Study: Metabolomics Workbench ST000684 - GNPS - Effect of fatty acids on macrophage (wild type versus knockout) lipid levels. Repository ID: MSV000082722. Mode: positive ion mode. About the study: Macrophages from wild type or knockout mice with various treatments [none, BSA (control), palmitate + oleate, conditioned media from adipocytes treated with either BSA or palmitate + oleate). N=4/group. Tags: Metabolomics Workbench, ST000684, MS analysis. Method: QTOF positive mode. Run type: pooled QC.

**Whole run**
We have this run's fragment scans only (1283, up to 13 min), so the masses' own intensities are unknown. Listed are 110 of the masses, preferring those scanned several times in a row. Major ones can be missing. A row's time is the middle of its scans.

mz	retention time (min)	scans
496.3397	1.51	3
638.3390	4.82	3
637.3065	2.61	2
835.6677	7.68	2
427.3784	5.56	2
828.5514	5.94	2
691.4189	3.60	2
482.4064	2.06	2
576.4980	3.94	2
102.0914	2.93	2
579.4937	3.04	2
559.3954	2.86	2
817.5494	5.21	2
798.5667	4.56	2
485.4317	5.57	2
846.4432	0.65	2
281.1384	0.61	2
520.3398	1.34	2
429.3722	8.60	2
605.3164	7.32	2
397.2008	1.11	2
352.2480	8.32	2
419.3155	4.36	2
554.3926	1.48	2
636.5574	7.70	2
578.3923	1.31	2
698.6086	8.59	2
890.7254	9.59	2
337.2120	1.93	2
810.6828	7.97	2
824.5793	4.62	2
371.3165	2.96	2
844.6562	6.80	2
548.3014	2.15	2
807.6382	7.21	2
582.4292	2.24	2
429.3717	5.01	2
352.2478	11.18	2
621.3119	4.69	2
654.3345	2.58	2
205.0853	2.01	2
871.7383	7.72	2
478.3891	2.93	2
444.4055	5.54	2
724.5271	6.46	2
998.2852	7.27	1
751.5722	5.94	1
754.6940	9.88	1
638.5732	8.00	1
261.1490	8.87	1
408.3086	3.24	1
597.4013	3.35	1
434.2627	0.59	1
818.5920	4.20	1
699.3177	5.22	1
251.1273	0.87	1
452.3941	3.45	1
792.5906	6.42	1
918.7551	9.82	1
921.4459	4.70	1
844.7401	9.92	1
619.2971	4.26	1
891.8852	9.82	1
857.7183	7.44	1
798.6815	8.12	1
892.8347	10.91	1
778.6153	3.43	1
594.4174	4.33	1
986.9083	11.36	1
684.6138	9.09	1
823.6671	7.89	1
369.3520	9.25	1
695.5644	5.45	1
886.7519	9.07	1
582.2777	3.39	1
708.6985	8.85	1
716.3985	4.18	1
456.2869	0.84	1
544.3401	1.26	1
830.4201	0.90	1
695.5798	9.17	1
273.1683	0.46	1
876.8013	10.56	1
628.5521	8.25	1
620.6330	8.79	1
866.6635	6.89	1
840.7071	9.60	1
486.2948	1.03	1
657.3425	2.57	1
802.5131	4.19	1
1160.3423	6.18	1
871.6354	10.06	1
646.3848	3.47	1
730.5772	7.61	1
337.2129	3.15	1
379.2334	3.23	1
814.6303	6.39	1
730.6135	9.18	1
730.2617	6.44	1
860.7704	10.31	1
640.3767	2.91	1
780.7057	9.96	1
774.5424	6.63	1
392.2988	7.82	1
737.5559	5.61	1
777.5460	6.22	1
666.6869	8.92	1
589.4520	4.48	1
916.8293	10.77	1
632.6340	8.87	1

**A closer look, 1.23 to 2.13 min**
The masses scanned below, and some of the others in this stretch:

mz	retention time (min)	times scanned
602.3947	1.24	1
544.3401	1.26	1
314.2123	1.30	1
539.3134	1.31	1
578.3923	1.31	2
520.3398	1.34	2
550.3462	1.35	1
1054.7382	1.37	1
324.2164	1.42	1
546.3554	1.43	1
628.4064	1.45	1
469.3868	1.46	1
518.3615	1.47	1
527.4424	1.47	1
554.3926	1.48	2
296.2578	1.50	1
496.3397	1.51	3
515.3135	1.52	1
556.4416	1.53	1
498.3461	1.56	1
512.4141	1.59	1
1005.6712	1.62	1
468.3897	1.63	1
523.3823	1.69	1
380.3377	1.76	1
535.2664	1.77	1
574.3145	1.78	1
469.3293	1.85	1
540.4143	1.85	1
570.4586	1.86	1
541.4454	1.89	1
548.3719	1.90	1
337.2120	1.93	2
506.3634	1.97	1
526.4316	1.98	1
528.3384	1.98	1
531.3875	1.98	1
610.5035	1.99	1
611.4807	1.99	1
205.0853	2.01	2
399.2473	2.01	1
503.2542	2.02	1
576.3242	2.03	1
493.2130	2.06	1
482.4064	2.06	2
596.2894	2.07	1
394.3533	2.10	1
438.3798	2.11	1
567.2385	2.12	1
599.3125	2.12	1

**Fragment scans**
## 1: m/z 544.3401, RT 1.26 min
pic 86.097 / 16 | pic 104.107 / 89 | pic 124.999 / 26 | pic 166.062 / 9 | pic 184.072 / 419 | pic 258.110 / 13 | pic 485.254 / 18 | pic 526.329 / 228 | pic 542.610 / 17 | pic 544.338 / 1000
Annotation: Level 3: LPC 20:4 | C28H50NO7P | [M+H]+. Double-bond position and branching are not determined.
Assigned peaks: 104.107 C5H14NO+ | 124.999 C2H6O4P+ | 184.072 C5H15NO4P+ | 526.329 C28H49NO6P+ (loss of H2O) | 544.338 C28H51NO7P+ precursor

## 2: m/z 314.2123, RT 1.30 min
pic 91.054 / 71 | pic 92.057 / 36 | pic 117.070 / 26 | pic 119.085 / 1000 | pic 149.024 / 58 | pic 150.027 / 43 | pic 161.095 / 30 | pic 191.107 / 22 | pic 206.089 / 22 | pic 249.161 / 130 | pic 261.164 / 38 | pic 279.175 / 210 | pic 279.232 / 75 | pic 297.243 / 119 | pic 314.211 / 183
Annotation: Likely formula C20H24O2 ([M+NH4]+, ion C20H28NO2+). Estimated probability 0.79.
Assigned peaks: 91.054 C7H7+ | 119.085 C9H11+ (loss of C11H17NO2) | 279.175 C20H23O+ (loss of H2O + NH3) | 314.211 C20H28NO2+ precursor

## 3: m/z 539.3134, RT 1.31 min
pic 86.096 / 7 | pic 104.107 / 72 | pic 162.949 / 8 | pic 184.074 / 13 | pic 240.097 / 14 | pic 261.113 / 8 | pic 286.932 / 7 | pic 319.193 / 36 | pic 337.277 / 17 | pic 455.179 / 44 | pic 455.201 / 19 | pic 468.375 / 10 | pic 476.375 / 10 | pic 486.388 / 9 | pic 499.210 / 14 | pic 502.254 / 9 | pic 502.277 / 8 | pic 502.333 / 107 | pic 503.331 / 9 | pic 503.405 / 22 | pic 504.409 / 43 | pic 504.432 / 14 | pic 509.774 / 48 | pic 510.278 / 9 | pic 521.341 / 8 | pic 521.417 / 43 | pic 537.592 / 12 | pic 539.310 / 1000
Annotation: Fragments with one fitting formula: 104.107 C5H14NO+, 86.096 C5H12N+. Possible markers: 104.107 (choline).

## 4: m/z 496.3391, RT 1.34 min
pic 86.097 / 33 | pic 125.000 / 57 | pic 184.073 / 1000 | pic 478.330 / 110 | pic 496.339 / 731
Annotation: Ion formula C24H51NO7P+; adduct and structure open. Estimated probability 0.99. Likely class: Glycerophospholipids.
Assigned peaks: 125.000 C2H6O4P+ | 184.073 C5H15NO4P+ | 478.330 C24H49NO6P+ (loss of H2O) | 496.339 C24H51NO7P+ precursor

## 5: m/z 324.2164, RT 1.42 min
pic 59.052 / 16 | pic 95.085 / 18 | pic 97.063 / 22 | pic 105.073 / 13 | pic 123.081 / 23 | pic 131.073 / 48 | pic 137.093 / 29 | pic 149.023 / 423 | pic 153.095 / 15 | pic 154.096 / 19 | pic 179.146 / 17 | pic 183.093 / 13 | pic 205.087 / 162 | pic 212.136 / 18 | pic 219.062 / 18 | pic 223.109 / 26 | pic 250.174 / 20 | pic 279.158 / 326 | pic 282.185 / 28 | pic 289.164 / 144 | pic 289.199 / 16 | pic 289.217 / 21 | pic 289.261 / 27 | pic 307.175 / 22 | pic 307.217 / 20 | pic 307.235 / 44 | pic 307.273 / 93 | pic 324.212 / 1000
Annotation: Mass differences fit C2H7N to 279.158. Fragments with one fitting formula: 123.081 C8H11O+.

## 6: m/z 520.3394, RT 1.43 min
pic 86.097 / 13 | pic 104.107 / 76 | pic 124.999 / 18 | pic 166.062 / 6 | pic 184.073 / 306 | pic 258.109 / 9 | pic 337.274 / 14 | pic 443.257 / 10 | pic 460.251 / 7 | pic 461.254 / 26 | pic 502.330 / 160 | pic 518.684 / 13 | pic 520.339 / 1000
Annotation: Level 3: LPC 18:2 | C26H50NO7P | [M+H]+.
Assigned peaks: 86.097 C5H12N+ | 104.107 C5H14NO+ | 124.999 C2H6O4P+ | 184.073 C5H15NO4P+ | 337.274 C21H37O3+ (loss of C5H14NO4P) | 502.330 C26H49NO6P+ (loss of H2O) | 520.339 C26H51NO7P+ precursor

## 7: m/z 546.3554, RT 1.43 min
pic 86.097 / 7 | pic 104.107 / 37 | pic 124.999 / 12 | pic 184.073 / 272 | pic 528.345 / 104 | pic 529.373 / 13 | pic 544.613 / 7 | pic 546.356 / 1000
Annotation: lysophosphatidylcholine; LPC 20:3; C28H52NO7P; [M+H]+.
Assigned peaks: 104.107 C5H14NO+ | 124.999 C2H6O4P+ | 184.073 C5H15NO4P+ | 528.345 C28H51NO6P+ (loss of H2O) | 546.356 C28H53NO7P+ precursor

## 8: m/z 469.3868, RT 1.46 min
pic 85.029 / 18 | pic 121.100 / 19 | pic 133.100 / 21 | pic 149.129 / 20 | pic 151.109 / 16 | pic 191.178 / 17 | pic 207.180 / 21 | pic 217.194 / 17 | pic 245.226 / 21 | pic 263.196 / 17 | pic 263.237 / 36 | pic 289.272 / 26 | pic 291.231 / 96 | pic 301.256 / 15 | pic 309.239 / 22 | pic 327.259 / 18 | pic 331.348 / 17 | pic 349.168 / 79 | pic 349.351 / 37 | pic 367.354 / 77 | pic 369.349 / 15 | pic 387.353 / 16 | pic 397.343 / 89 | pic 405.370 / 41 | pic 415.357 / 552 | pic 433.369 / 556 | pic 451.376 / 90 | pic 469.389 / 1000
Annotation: Likely formula C28H52O5 ([M+H]+, ion C28H53O5+). Estimated probability 0.86.
Assigned peaks: 263.237 C18H31O+ | 289.272 C17H37O3+ (loss of C11H16O2) | 367.354 C24H47O2+ (loss of C4H6O3) | 405.370 C27H49O2+ (loss of CH2O2 + H2O) | 415.357 C28H47O2+ (loss of 3 H2O) | 433.369 C28H49O3+ (loss of 2 H2O) | 451.376 C28H51O4+ (loss of H2O) | 469.389 C28H53O5+ precursor

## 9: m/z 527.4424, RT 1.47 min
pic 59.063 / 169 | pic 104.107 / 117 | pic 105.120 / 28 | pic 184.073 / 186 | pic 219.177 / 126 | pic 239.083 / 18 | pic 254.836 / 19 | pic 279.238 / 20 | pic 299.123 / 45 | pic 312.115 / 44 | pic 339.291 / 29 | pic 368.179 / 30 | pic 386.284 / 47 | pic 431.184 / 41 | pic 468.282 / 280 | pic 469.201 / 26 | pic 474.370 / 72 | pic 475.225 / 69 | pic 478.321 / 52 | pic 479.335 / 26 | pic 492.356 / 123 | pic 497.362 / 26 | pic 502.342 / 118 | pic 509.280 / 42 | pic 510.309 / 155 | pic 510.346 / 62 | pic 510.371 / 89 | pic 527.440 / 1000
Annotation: Fragments with one fitting formula: 104.107 C5H14NO+. Possible markers: 104.107 (choline).

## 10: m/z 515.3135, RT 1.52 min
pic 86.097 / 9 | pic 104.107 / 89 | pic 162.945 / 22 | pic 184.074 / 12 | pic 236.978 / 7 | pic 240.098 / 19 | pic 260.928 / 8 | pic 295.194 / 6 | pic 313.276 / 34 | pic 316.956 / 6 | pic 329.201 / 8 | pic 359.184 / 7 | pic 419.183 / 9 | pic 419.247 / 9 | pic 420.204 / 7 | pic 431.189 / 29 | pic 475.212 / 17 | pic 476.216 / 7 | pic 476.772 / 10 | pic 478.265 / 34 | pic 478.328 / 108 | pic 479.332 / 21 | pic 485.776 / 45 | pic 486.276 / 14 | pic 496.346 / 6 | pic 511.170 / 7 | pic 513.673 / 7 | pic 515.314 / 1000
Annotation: Fragments with one fitting formula: 104.107 C5H14NO+, 86.097 C5H12N+. Possible markers: 104.107 (choline).

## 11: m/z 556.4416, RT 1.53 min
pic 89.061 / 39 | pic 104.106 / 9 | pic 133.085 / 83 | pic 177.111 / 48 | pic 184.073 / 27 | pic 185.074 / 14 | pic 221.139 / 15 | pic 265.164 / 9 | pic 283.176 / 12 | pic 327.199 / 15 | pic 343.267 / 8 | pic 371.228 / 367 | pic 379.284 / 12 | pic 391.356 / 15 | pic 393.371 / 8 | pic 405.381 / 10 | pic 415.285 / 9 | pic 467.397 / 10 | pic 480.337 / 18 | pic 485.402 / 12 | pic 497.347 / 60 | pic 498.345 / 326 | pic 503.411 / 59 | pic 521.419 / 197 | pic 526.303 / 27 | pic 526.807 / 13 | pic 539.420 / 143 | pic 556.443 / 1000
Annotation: Tentatively Octaethylene glycol monododecyl ether, CCCCCCCCCCCCOCCOCCOCCOCCOCCOCCOCCOCCO or a related isomer (C28H58O9, [M+NH4]+).

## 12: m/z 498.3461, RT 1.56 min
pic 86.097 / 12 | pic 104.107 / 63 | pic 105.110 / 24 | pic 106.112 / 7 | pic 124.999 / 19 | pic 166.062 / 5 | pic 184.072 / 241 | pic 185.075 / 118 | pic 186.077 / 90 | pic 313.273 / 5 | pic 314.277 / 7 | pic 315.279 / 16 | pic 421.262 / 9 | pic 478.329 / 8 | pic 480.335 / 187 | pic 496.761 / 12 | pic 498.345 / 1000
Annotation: Best ion formula, uncertain: C24H51NO7P+. Estimated probability 0.87. Likely class: Glycerophospholipids. What was isolated is the M+2 isotope of that ion.

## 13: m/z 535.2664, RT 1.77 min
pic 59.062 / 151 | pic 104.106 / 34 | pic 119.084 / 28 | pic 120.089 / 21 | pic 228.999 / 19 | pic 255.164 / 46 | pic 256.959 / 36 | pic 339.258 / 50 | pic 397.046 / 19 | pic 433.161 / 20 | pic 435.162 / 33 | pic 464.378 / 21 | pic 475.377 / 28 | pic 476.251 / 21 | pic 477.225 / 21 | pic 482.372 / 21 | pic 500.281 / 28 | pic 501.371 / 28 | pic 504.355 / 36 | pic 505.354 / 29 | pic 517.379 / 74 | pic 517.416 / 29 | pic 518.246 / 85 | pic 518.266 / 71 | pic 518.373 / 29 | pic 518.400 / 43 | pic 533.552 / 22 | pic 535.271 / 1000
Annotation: Fragments with one fitting formula: 119.084 C9H11+, 104.106 C5H14NO+. Possible markers: 104.106 (choline).

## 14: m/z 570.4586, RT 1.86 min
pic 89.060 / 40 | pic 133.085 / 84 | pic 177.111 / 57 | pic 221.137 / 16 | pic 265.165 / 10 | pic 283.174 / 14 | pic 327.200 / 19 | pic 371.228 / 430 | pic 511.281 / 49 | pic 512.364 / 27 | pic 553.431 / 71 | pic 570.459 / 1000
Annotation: Likely formula C29H60O9 ([M+NH4]+, ion C29H64NO9+). Estimated probability 0.96. Likely class: Organooxygen compounds.
Assigned peaks: 89.060 C4H9O2+ | 133.085 C6H13O3+ | 177.111 C8H17O4+ | 327.200 C14H31O8+ | 371.228 C16H35O9+ (loss of C13H29N) | 553.431 C29H61O9+ (loss of NH3) | 570.459 C29H64NO9+ precursor
Chance of each structure for C29H60O9 [M+NH4]+: 23% CCCCCCCCCCCC(C)OCCOCCOCCOCCOCCOCCOCCOCCO | 6% CCCCCCCCCCCCCOCCOCCOCCOCCOCCOCCOCCOCCO | 3% CCCCCCC(CCCCCC)OCCOCCOCCOCCOCCOCCOCCOCCO (in silico) | 68% not listed

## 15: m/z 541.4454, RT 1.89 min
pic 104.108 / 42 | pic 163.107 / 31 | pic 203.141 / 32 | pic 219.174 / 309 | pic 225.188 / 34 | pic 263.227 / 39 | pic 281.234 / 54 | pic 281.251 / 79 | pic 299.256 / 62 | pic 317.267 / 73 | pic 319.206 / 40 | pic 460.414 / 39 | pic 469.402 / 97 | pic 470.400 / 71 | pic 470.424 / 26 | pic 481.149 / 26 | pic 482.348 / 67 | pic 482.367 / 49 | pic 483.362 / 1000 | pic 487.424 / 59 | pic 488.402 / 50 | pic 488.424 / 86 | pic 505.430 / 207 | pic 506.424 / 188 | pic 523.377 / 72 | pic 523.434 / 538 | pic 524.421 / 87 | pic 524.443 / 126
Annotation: Best ion formula, uncertain: C32H61O6+. This ion alone may not settle the call.

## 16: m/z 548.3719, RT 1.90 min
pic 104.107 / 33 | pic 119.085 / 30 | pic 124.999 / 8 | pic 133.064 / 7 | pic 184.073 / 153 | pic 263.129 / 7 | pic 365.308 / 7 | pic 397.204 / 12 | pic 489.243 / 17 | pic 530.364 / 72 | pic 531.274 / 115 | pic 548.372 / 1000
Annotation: [M+H]+ of LPC 20:2, C28H54NO7P (rule-based lipid annotation).
Assigned peaks: 104.107 C5H14NO+ | 119.085 C9H11+ | 124.999 C2H6O4P+ | 133.064 C9H9O+ | 184.073 C5H15NO4P+ | 548.372 C28H55NO7P+ precursor

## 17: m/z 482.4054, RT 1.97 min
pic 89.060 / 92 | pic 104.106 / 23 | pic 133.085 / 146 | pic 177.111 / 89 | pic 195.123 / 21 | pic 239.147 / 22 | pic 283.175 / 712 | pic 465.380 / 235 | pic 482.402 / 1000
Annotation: Likely formula C25H52O7 ([M+NH4]+, ion C25H56NO7+). Estimated probability 0.94. Likely class: Organooxygen compounds.
Assigned peaks: 283.175 C12H27O7+ (loss of C13H29N) | 465.380 C25H53O7+ (loss of NH3) | 482.402 C25H56NO7+ precursor
Chance of each structure for C25H52O7 [M+NH4]+: 22% CCCCCCCCCCCCCOCCOCCOCCOCCOCCOCCO | 10% CCCCCCCCCCCC(C)OCCOCCOCCOCCOCCOCCO (in silico) | 68% not listed

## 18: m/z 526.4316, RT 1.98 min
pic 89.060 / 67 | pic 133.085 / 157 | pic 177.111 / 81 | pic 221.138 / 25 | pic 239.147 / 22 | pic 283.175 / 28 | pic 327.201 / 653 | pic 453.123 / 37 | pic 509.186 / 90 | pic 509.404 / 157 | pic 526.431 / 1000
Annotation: Likely formula C27H56O8 ([M+NH4]+, ion C27H60NO8+). Estimated probability 0.92.
Assigned peaks: 283.175 C12H27O7+ | 327.201 C14H31O8+ (loss of C13H29N) | 509.404 C27H57O8+ (loss of NH3) | 526.431 C27H60NO8+ precursor

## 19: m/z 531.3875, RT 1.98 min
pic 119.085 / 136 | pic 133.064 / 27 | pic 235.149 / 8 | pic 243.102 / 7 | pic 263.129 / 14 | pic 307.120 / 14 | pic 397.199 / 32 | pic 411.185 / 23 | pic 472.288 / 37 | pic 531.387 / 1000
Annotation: Appears at about the same time as scan 18, and together they fit one molecule, C27H56O8, as [M+NH4]+ there and [M+Na]+ here. The ion is then C27H56NaO8+.
Assigned peaks: 119.085 C9H11+ | 133.064 C9H9O+ | 531.387 C27H56NaO8+ precursor

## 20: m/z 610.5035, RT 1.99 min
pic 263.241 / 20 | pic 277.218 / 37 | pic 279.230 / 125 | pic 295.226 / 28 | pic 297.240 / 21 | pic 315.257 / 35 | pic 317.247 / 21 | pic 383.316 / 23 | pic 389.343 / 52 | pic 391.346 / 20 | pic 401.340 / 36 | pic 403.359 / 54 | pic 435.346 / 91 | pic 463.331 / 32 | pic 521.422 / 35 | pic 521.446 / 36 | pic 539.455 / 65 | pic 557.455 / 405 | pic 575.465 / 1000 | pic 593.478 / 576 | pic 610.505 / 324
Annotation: Likely formula C36H64O6 ([M+NH4]+, ion C36H68NO6+). Estimated probability 0.96.
Assigned peaks: 279.230 C18H31O2+ | 435.346 C27H47O4+ (loss of C9H21NO2) | 557.455 C36H61O4+ (loss of 2 H2O + NH3) | 575.465 C36H63O5+ (loss of H2O + NH3) | 593.478 C36H65O6+ (loss of NH3) | 610.505 C36H68NO6+ precursor

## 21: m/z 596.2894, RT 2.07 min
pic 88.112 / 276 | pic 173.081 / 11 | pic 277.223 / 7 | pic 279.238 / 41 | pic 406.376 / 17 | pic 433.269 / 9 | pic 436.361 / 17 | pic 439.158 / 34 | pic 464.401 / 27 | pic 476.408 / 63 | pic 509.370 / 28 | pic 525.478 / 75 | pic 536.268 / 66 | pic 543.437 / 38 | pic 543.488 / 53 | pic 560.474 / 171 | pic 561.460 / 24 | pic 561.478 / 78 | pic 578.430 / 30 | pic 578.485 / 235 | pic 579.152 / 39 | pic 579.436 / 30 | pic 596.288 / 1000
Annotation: Mass differences fit C2H4O2 to 536.268. Fragments with one fitting formula: 88.112 C5H14N+.

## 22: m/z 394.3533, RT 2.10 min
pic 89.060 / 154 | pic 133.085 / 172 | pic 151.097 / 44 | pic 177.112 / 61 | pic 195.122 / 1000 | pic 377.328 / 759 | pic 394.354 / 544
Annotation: Likely formula C21H44O5 ([M+NH4]+, ion C21H48NO5+). Estimated probability 0.95. Likely class: Organooxygen compounds.
Assigned peaks: 151.097 C6H15O4+ | 195.122 C8H19O5+ (loss of C13H29N) | 377.328 C21H45O5+ (loss of NH3) | 394.354 C21H48NO5+ precursor
Chance of each structure for C21H44O5 [M+NH4]+: 26% 2-[2-[2-(2-tridecoxyethoxy)ethoxy]ethoxy]ethanol, CCCCCCCCCCCCCOCCOCCOCCOCCO | 3% 2-[2-[2-[2-(11-methyldodecoxy)ethoxy]ethoxy]ethoxy]ethanol, CC(C)CCCCCCCCCCOCCOCCOCCOCCO | 71% not listed

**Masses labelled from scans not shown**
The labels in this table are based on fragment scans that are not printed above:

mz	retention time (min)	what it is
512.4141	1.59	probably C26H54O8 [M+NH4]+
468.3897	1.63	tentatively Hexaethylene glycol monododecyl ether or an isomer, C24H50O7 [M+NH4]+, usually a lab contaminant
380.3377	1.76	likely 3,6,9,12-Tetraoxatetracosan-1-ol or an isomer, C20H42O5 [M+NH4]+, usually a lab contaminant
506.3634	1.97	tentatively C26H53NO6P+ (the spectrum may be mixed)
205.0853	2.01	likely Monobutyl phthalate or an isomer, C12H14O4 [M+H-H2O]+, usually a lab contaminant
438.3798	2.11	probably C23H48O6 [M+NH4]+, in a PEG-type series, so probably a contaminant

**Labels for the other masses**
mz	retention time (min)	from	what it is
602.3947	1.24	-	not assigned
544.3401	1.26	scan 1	LPC 20:4, C28H50NO7P [M+H]+
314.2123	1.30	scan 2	probably C20H24O2 [M+NH4]+
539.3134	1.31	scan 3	not assigned
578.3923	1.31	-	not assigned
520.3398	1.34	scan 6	LPC 18:2, C26H50NO7P [M+H]+
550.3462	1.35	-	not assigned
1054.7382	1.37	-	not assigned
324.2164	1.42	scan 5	not assigned
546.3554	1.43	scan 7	LPC 20:3, C28H52NO7P [M+H]+
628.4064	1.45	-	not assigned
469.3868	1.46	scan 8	probably C28H52O5 [M+H]+
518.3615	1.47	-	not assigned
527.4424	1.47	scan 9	not assigned
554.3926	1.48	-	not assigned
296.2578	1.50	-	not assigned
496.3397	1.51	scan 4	C24H51NO7P+
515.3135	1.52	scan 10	not assigned
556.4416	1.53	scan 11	tentatively Octaethylene glycol monododecyl ether or an isomer, C28H58O9 [M+NH4]+, usually a lab contaminant
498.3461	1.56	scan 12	perhaps an isotope peak of C24H51NO7P+
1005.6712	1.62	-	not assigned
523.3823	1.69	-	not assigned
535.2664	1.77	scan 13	not assigned
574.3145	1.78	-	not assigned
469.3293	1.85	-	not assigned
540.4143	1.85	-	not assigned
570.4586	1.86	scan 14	probably C29H60O9 [M+NH4]+, in a PEG-type series, so probably a contaminant
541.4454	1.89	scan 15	tentatively C32H61O6+
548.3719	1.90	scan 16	LPC 20:2, C28H54NO7P [M+H]+
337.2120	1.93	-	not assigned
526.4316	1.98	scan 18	probably C27H56O8 [M+NH4]+, in a PEG-type series, so probably a contaminant
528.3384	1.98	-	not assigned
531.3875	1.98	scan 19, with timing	probably [M+Na]+ of the molecule that gives 526.4316 (C27H56O8), in a PEG-type series, so probably a contaminant
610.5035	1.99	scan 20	probably C36H64O6 [M+NH4]+
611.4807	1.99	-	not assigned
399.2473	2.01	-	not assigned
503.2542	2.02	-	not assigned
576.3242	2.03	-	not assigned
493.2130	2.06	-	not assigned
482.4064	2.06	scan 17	probably C25H52O7 [M+NH4]+, in a PEG-type series, so probably a contaminant
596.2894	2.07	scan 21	not assigned
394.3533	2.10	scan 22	probably C21H44O5 [M+NH4]+, in a PEG-type series, so probably a contaminant
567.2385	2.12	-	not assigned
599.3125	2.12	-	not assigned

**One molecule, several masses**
- At 1.98 min, 2 masses probably come from one molecule, C27H56O8, in a PEG-type series, so probably a contaminant: 526.4316 [M+NH4]+ and 531.3875 [M+Na]+.